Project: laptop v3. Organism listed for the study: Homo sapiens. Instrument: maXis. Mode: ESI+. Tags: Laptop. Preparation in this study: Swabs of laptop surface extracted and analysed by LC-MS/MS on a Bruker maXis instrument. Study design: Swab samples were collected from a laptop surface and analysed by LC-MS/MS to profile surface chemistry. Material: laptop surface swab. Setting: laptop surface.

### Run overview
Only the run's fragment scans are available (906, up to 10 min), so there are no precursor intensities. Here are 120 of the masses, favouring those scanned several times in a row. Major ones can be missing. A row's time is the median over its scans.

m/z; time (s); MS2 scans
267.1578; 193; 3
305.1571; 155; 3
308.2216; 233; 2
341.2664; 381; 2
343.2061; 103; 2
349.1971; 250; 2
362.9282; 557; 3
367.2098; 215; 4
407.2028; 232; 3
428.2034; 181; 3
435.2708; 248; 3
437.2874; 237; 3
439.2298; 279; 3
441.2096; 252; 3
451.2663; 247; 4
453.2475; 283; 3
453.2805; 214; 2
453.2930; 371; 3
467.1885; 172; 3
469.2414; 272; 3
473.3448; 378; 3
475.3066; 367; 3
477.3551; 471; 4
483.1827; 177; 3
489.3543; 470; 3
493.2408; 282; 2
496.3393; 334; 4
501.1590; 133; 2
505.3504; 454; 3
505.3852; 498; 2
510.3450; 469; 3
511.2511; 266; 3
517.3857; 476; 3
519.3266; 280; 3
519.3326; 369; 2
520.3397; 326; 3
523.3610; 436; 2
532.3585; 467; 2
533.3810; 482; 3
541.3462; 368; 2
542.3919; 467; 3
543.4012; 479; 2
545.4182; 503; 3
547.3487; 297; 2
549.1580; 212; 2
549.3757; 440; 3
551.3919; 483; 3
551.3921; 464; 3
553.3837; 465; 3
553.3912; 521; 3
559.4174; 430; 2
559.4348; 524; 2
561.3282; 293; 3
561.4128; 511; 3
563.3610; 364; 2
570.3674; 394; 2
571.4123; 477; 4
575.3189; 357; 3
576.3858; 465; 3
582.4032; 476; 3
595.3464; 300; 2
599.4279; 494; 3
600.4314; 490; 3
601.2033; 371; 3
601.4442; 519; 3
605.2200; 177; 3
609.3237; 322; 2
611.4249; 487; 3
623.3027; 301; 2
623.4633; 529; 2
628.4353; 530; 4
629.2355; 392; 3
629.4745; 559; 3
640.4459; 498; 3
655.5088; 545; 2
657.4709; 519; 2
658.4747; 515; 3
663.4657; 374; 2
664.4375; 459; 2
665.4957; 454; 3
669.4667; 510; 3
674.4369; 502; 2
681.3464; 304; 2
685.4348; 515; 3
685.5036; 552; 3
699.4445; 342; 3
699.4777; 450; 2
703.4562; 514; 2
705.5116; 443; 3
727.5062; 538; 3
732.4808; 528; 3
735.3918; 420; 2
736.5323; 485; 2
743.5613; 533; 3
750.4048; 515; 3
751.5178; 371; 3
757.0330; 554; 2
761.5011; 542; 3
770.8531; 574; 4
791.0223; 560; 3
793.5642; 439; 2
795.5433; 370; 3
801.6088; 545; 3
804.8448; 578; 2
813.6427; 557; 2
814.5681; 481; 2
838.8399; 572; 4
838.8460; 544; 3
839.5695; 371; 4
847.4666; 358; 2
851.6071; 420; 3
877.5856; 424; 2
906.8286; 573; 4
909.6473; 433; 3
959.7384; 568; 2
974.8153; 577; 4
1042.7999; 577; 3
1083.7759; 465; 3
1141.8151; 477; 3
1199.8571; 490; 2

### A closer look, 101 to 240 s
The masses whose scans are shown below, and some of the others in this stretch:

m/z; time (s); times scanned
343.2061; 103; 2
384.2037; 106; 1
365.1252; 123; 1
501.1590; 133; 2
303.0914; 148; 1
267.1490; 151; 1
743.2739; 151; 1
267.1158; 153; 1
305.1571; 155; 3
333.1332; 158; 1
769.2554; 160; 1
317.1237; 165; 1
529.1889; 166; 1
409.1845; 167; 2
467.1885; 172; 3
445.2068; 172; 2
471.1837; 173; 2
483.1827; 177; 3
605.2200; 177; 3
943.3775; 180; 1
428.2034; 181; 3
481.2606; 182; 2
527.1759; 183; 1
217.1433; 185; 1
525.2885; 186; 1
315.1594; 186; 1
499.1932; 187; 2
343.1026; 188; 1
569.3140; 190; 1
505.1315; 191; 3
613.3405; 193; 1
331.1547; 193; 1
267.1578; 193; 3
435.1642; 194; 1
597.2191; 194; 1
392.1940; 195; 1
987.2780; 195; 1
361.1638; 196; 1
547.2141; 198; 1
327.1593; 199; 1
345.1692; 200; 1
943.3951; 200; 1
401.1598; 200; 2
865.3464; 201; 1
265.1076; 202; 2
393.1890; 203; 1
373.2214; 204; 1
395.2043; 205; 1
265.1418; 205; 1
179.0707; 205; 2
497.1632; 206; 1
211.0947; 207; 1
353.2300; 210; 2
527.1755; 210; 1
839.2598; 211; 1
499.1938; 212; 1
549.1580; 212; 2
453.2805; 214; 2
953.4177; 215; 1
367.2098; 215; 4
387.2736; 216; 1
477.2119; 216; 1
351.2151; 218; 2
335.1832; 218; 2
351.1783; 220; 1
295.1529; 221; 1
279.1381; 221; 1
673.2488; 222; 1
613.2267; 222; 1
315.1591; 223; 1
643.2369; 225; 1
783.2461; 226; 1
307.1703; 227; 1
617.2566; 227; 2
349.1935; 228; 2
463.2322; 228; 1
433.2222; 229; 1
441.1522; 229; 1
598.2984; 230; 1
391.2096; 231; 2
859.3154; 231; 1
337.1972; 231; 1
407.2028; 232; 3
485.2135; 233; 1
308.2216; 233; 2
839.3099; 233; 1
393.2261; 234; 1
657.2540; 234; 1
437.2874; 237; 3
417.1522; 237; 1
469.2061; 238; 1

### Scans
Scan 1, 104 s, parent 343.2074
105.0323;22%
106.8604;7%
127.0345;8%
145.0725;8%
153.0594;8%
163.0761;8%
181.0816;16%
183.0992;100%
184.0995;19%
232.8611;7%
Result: Best ion formula, uncertain: C16H32NaO6+. A better scan would help confirm this.
Annotated peaks:
- 163.0761 C10H11O2+
- 183.0992 C8H16NaO3+

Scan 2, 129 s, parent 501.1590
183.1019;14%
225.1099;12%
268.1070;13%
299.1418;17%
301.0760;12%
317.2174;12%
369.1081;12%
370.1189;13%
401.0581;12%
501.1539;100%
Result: Best ion formula, uncertain: C20H30NaO13+. The call may need more than this one scan.

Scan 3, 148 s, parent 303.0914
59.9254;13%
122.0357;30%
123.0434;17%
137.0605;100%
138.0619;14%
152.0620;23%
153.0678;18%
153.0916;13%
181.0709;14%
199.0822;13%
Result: Low-mass fragments fit 137.0605 C8H9O2+. Formula: undetermined. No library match.

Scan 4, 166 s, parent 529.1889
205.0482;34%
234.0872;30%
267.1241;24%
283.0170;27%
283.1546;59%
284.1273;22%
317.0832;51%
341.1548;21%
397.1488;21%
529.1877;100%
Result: Best ion formula, uncertain: C22H34NaO13+.
Annotated peaks:
- 267.1241 C14H19O5+
- 283.1546 C15H23O5+
- 317.0832 C11H18NaO9+
- 341.1548 C15H26NaO7+
- 529.1877 precursor

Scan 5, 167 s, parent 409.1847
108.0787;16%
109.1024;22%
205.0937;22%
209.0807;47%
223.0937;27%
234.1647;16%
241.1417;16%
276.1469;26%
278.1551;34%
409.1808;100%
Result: Best ion formula, uncertain: C19H30NaO8+. This ion alone may not settle the call.

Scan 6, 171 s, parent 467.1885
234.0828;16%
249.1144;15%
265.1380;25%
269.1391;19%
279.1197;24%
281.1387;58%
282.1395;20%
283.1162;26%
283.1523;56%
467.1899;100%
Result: Best ion formula, uncertain: C21H32NaO10+. This ion alone may not settle the call.

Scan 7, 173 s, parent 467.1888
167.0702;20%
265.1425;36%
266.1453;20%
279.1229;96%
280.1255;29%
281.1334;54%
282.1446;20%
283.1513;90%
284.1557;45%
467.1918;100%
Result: Best ion formula, uncertain: C21H32NaO10+. This ion alone may not settle the call.
Annotated peaks:
- 167.0702 C9H11O3+
- 279.1229 C15H19O5+
- 283.1513 C13H24NaO5+
- 467.1918 precursor

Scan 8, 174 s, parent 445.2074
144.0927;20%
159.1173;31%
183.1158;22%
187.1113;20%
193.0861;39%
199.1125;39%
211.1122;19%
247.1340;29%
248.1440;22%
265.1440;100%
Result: C21H32O10, [M+H]+: O=C(O)C=C(C)C=CC1(O)C2(C)COC1(C)CC(OC1OC(CO)C(O)C(O)C1O)C2 or an isomer (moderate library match). Belongs to Lipids and lipid-like molecules > Prenol lipids.
Annotated peaks:
- 144.0927 C11H12+•
- 159.1173 C12H15+
- 183.1158 C14H15+
- 187.1113 C13H15O+
- 193.0861 C11H13O3+
- 199.1125 C14H15O+
- 211.1122 C15H15O+
- 247.1340 C15H19O3+
- 265.1440 C15H21O4+

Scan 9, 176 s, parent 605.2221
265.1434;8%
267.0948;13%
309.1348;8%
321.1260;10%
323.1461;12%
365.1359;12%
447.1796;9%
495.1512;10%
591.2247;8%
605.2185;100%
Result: Best ion formula, uncertain: C28H38NaO13+. A better scan would help confirm this.
Annotated peaks:
- 265.1434 C15H21O4+
- 309.1348 C16H21O6+
- 323.1461 C15H24NaO6+
- 365.1359 C20H22NaO5+
- 495.1512 C23H27O12+
- 605.2185 precursor

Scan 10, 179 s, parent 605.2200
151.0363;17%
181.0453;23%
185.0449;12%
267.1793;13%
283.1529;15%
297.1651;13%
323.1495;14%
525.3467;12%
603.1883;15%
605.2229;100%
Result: Best ion formula, uncertain: C28H38NaO13+.
Annotated peaks:
- 151.0363 C6H8NaO3+
- 185.0449 C8H9O5+
- 267.1793 C12H27O6+
- 297.1651 C23H21+
- 323.1495 C17H23O6+
- 605.2229 precursor

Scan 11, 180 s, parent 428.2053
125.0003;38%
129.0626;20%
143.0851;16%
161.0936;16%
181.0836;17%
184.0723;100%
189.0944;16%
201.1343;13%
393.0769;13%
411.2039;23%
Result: Low-mass fragments fit 143.0851 C11H11+. Formula: undetermined. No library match.

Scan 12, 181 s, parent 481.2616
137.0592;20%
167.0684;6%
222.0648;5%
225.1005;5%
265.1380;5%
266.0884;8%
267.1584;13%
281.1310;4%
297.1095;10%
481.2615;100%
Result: Formula: undetermined. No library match.

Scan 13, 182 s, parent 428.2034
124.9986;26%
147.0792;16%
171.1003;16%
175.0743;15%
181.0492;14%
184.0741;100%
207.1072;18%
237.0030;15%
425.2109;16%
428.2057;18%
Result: Formula: undetermined. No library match.

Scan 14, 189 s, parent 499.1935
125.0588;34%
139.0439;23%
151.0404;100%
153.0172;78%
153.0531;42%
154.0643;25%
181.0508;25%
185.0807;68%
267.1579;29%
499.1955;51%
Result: Best ion formula, uncertain: C25H32NaO9+. This ion alone may not settle the call.

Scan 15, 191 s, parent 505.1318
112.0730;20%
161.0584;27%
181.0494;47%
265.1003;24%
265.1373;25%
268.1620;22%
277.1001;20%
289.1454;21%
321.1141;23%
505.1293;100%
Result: Best ion formula, uncertain: C22H26NaO12+. A better scan would help confirm this.

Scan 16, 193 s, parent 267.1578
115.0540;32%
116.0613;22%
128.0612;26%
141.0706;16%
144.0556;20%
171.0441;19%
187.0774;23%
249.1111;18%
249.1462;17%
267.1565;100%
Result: Precursor loses H2O to 249.1462. Formula: undetermined. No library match.

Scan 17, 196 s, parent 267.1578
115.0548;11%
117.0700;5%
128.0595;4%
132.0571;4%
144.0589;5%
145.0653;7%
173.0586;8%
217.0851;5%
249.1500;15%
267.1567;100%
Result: Low-mass fragments fit 117.0700 C9H9+. Formula: undetermined. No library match.

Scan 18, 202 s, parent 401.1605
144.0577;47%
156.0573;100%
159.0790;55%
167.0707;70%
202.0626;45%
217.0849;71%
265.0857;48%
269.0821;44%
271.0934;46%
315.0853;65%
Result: Likely formula C22H24O7 ([M+H]+, ion C22H25O7+).
Possible structures for C22H26O8 [M+H-H2O]+ (probability):
- 0.11 syringaresinol, COc1cc(C2OCC3C(c4cc(OC)c(O)c(OC)c4)OCC23)cc(OC)c1O
- 0.89 something else
Annotated peaks:
- 144.0577 C10H8O+•
- 156.0573 C11H8O+•
- 167.0707 C9H11O3+
- 202.0626 C12H10O3+•
- 217.0849 C13H13O3+
- 265.0857 C17H13O3+
- 269.0821 C16H13O4+
- 315.0853 C17H15O6+

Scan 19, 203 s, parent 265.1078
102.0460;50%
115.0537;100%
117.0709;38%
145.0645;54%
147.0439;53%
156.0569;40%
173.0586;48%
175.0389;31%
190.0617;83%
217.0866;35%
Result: Likely formula C14H16O5 ([M+H]+, ion C14H17O5+).
Possible structures for C14H16O5 [M+H]+ (probability):
- 0.10 COC(=O)C=CC=Cc1cc(OC)c(O)c(OC)c1
- 0.90 something else
Annotated peaks:
- 102.0460 C8H6+•
- 115.0537 C9H7+
- 145.0645 C10H9O+
- 147.0439 C9H7O2+
- 156.0569 C11H8O+•
- 173.0586 C11H9O2+
- 175.0389 C10H7O3+
- 190.0617 C11H10O3+•
- 217.0866 C13H13O3+

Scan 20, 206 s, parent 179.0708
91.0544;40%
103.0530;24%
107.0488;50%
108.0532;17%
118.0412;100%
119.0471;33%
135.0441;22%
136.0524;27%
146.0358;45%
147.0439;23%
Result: Likely formula C10H10O3 ([M+H]+, ion C10H11O3+).
Possible structures for C10H10O3 [M+H]+ (probability):
- 0.24 Coniferyl aldehyde, COc1cc(C=CC=O)ccc1O
- 0.08 6-methoxy-4H-chromen-7-ol, COc1cc2c(cc1O)OC=CC2
- 0.05 3-(3-hydroxy-4-methoxyphenyl)prop-2-enal, COc1ccc(C=CC=O)cc1O
- 0.63 something else
Annotated peaks:
- 91.0544 C7H7+
- 107.0488 C7H7O+
- 118.0412 C8H6O+•
- 135.0441 C8H7O2+
- 136.0524 C8H8O2+•
- 146.0358 C9H6O2+•
- 147.0439 C9H7O2+

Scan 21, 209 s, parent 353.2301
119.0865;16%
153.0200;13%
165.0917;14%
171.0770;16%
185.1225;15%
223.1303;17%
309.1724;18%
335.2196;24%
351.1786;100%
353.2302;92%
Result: Precursor loses H2O to 335.2196. Low-mass fragments fit 119.0865 C9H11+. Formula: undetermined. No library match.

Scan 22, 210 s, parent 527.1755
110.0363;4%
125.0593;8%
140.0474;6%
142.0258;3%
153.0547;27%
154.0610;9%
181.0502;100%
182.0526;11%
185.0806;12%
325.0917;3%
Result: Tentatively COc1cc(C(=O)OCC2OC(Oc3cc(OC)c(OC)c(OC)c3)C(O)C(O)C2O)cc(OC)c1O or a related isomer (C24H30O13, [M+H]+). Likely class: Tannins.
Possible structures for C24H30O13 [M+H]+ (probability):
- 0.12 COc1cc(C(=O)OCC2OC(Oc3cc(OC)c(OC)c(OC)c3)C(O)C(O)C2O)cc(OC)c1O
- 0.04 COc1cc(OC)c(OC2OC(COC(=O)c3cc(OC)c(O)c(OC)c3)C(O)C(O)C2O)c(OC)c1 (in silico)
- 0.84 something else
Annotated peaks:
- 125.0593 C7H9O2+
- 153.0547 C8H9O3+
- 181.0502 C9H9O4+
- 185.0806 C9H13O4+

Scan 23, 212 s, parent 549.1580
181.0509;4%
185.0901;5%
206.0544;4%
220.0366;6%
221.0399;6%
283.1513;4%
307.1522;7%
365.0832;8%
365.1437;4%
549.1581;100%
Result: Appears at about the same time as scan 22, and the two masses fit one molecule, C24H30O13, as [M+H]+ there and [M+Na]+ here. The ion is then C24H30NaO13+.
Annotated peaks:
- 206.0544 C9H11NaO4+•
- 220.0366 C11H8O5+•
- 283.1513 C13H24NaO5+
- 365.0832 C15H18NaO9+
- 549.1581 precursor

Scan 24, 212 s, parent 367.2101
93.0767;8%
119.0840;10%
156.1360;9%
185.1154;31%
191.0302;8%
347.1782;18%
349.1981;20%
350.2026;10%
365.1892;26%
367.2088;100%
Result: Best ion formula, uncertain: C18H32NaO6+. A better scan would help confirm this.

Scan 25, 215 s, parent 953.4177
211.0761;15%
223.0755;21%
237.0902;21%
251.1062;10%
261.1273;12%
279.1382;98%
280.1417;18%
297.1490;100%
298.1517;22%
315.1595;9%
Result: Best ion formula, uncertain: C50H65O18+.
Possible structures for C25H32O9 [2M+H]+ (probability):
- 0.24 OCC1OC(OC2CCc3ccc(O)c(c3)-c3cc(ccc3O)CCC(O)C2)C(O)C(O)C1O
- 0.76 something else
Annotated peaks:
- 211.0761 C14H11O2+
- 223.0755 C15H11O2+
- 237.0902 C16H13O2+
- 251.1062 C17H15O2+
- 261.1273 C19H17O+
- 279.1382 C19H19O2+
- 297.1490 C19H21O3+
- 315.1595 C19H23O4+

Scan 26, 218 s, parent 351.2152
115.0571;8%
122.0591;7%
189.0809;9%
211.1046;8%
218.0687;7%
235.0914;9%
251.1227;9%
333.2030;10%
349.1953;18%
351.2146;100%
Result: Precursor loses H2O to 333.2030. Formula: undetermined. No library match.

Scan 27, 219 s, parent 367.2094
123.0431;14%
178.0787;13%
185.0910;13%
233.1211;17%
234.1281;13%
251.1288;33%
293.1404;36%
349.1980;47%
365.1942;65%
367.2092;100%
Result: Best ion formula, uncertain: C20H31O6+. A better scan would help confirm this.

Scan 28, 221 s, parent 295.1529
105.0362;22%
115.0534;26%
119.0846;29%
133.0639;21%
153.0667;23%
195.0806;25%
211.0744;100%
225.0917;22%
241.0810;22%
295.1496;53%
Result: Low-mass fragments fit 115.0534 C9H7+. Formula: undetermined. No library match.

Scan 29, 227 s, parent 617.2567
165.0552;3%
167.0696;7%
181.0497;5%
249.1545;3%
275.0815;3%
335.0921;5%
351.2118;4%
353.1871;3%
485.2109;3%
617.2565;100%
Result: Best ion formula, uncertain: C30H42NaO12+. A better scan would help confirm this.
Annotated peaks:
- 165.0552 C9H9O3+
- 167.0696 C9H11O3+
- 181.0497 C9H9O4+
- 335.0921 C20H15O5+
- 617.2565 precursor

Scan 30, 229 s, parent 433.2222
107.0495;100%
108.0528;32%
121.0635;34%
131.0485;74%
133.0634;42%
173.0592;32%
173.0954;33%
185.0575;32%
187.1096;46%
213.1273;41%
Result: Likely formula C24H32O7 ([M+H]+, ion C24H33O7+).

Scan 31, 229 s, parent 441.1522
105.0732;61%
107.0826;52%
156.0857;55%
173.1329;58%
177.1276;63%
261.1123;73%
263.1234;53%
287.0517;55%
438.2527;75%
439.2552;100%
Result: Best ion formula, uncertain: C22H26NaO8+.

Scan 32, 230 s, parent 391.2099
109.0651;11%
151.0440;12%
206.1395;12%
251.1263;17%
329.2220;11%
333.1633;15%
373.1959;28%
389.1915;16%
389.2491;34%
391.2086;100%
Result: Best ion formula, uncertain: C20H32NaO6+. A better scan would help confirm this.

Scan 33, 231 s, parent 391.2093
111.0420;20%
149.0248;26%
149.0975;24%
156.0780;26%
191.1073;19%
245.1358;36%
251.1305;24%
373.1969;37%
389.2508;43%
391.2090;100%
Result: Best ion formula, uncertain: C20H32NaO6+. A better scan would help confirm this.

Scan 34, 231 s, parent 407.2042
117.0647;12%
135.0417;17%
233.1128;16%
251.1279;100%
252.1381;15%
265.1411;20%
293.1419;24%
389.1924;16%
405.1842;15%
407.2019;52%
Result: Best ion formula, uncertain: C20H32NaO7+. The call may need more than this one scan.
Annotated peaks:
- 135.0417 C6H8NaO2+
- 251.1279 C14H19O4+
- 265.1411 C13H22NaO4+
- 389.1924 C20H30NaO6+
- 407.2019 precursor

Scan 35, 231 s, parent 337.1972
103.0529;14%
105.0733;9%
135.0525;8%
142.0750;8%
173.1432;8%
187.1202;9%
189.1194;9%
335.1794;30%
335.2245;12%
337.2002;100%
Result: Best ion formula, uncertain: C17H30NaO5+. The call may need more than this one scan.

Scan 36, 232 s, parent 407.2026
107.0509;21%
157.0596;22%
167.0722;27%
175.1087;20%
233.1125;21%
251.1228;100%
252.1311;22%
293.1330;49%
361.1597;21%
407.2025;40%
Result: Precursor loses C2H6O to 361.1597. Formula: undetermined. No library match.

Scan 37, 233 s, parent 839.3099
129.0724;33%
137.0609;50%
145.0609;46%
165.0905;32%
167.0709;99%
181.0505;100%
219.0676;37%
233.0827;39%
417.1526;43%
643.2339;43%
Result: Formula: undetermined. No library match.

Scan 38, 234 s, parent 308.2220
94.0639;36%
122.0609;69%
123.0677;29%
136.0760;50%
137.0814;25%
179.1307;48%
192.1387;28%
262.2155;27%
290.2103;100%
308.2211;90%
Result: Likely formula C18H29NO3 ([M+H]+, ion C18H30NO3+). Likely class: Pyridines and derivatives.
Annotated peaks:
- 122.0609 C7H8NO+
- 123.0677 C7H9NO+•
- 136.0760 C8H10NO+
- 179.1307 C11H17NO+•
- 192.1387 C12H18NO+
- 262.2155 C17H28NO+
- 290.2103 C18H28NO2+
- 308.2211 precursor

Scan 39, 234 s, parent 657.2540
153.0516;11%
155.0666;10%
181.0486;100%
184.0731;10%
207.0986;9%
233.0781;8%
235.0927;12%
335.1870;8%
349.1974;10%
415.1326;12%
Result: Best ion formula, uncertain: C34H41O13+.
Annotated peaks:
- 181.0486 C9H9O4+
- 335.1870 C19H27O5+

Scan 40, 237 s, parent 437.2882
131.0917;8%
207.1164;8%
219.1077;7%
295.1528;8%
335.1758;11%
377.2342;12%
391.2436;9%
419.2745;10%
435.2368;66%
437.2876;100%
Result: Formula: undetermined. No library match.

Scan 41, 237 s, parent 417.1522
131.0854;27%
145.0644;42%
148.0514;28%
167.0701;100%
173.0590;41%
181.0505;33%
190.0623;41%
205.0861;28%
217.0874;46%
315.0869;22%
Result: Likely formula C22H24O8 ([M+H]+, ion C22H25O8+). A better scan would help confirm this.
Possible structures (probability):
- 0.07 Ciwujiatone, COc1cc(C(=O)C2COC(c3cc(OC)c(O)c(OC)c3)C2CO)cc(OC)c1O as [M+H-H2O]+
- 0.06 COc1cc(C2OCC3C(c4cc(OC)c5c(c4)OCO5)OCC23)cc(OC)c1O as [M+H]+
- 0.04 COc1cc(C2OCC3C(c4cc(OC)c(O)c(OC)c4)OCC23)cc(C=O)c1O as [M+H]+
- 0.83 something else
Annotated peaks:
- 131.0854 C10H11+
- 145.0644 C10H9O+
- 148.0514 C9H8O2+•
- 167.0701 C9H11O3+
- 173.0590 C11H9O2+
- 181.0505 C9H9O4+
- 190.0623 C11H10O3+•
- 205.0861 C12H13O3+
- 315.0869 C17H15O6+

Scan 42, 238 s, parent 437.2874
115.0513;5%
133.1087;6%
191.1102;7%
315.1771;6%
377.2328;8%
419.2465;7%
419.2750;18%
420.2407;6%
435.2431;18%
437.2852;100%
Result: Precursor loses H2O to 419.2750. Formula: undetermined. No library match.

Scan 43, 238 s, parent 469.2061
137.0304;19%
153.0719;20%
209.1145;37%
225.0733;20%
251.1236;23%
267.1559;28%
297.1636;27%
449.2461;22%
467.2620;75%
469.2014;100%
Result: Formula: undetermined. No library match.

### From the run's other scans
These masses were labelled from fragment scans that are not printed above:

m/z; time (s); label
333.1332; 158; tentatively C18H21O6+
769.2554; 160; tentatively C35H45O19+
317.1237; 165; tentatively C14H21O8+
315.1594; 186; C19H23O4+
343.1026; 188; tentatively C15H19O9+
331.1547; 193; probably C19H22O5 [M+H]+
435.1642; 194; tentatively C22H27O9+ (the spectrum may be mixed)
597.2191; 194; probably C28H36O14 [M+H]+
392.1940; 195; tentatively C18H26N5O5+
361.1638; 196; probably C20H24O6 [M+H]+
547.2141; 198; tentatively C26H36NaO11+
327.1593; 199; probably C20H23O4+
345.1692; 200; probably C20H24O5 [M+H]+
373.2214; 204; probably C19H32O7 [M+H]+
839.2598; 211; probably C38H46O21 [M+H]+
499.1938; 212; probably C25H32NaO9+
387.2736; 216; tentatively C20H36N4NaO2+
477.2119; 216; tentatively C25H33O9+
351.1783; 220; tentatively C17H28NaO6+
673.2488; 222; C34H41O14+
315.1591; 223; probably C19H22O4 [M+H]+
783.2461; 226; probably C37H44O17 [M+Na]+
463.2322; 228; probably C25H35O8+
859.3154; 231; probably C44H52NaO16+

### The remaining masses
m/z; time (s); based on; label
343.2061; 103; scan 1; tentatively C16H32NaO6+
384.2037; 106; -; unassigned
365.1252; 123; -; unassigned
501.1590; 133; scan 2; tentatively C20H30NaO13+
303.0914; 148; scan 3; unassigned
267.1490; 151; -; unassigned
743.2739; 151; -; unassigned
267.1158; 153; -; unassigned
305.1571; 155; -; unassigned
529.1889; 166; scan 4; tentatively C22H34NaO13+
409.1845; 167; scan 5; tentatively C19H30NaO8+
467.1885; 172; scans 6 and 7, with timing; probably [M+Na]+ of the molecule that gives 445.2068 (C21H32O10)
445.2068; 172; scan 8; tentatively CC(C=CC1(O)C2(C)COC1(C)CC(OC1OC(CO)C(O)C(O)C1O)C2)=CC(=O)O or an isomer, C21H32O10 [M+H]+
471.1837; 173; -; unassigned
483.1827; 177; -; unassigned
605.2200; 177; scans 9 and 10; tentatively C28H38NaO13+
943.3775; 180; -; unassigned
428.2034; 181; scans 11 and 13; unassigned
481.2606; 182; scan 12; unassigned
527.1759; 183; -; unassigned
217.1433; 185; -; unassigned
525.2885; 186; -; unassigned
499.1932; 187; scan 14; tentatively C25H32NaO9+
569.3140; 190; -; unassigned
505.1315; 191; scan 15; tentatively C22H26NaO12+
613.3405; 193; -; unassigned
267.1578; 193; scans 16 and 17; unassigned
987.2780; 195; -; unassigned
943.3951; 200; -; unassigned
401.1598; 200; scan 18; probably C22H24O7 [M+H]+
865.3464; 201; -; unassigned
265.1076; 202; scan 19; probably C14H16O5 [M+H]+
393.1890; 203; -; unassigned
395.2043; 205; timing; probably [M+Na]+ of the molecule that gives 373.2214 (C19H32O7)
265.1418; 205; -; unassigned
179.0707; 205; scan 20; probably C10H10O3 [M+H]+
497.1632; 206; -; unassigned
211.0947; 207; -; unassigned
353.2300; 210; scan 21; unassigned
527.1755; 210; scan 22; tentatively COc1cc(C(=O)OCC2OC(Oc3cc(OC)c(OC)c(OC)c3)C(O)C(O)C2O)cc(OC)c1O or an isomer, C24H30O13 [M+H]+
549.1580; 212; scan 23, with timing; probably [M+Na]+ of the molecule that gives 527.1755 (C24H30O13)
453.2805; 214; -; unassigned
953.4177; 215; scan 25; tentatively C50H65O18+
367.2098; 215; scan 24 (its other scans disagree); tentatively C18H32NaO6+
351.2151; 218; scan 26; unassigned
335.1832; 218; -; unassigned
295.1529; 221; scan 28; unassigned
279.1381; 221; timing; probably [M+H-2H2O]+ of the molecule that gives 315.1591 (C19H22O4)
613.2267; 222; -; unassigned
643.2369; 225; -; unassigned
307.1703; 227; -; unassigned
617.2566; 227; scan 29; tentatively C30H42NaO12+
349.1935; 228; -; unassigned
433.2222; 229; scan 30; probably C24H32O7 [M+H]+
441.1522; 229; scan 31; tentatively C22H26NaO8+
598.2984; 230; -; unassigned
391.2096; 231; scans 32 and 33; tentatively C20H32NaO6+
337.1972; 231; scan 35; tentatively C17H30NaO5+
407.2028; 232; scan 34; tentatively C20H32NaO7+
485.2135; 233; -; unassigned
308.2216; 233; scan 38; probably C18H29NO3 [M+H]+
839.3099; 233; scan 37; unassigned
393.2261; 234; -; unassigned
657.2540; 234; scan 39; tentatively C34H41O13+
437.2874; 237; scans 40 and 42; unassigned
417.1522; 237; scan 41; probably C22H24O8 [M+H]+
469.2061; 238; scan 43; unassigned

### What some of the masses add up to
- At 172 s, 2 masses probably come from one molecule, tentatively CC(C=CC1(O)C2(C)COC1(C)CC(OC1OC(CO)C(O)C(O)C1O)C2)=CC(=O)O or an isomer (C21H32O10): 445.2068 [M+H]+ and 467.1885 [M+Na]+.
- At 204 s, 2 masses probably come from one molecule, C19H32O7: 373.2214 [M+H]+ and 395.2043 [M+Na]+.
- At 210 s, 2 masses probably come from one molecule, tentatively COc1cc(C(=O)OCC2OC(Oc3cc(OC)c(OC)c(OC)c3)C(O)C(O)C2O)cc(OC)c1O or an isomer (C24H30O13): 527.1755 [M+H]+ and 549.1580 [M+Na]+.
- At 223 s, 2 masses probably come from one molecule, C19H22O4: 315.1591 [M+H]+ and 279.1381 [M+H-2H2O]+.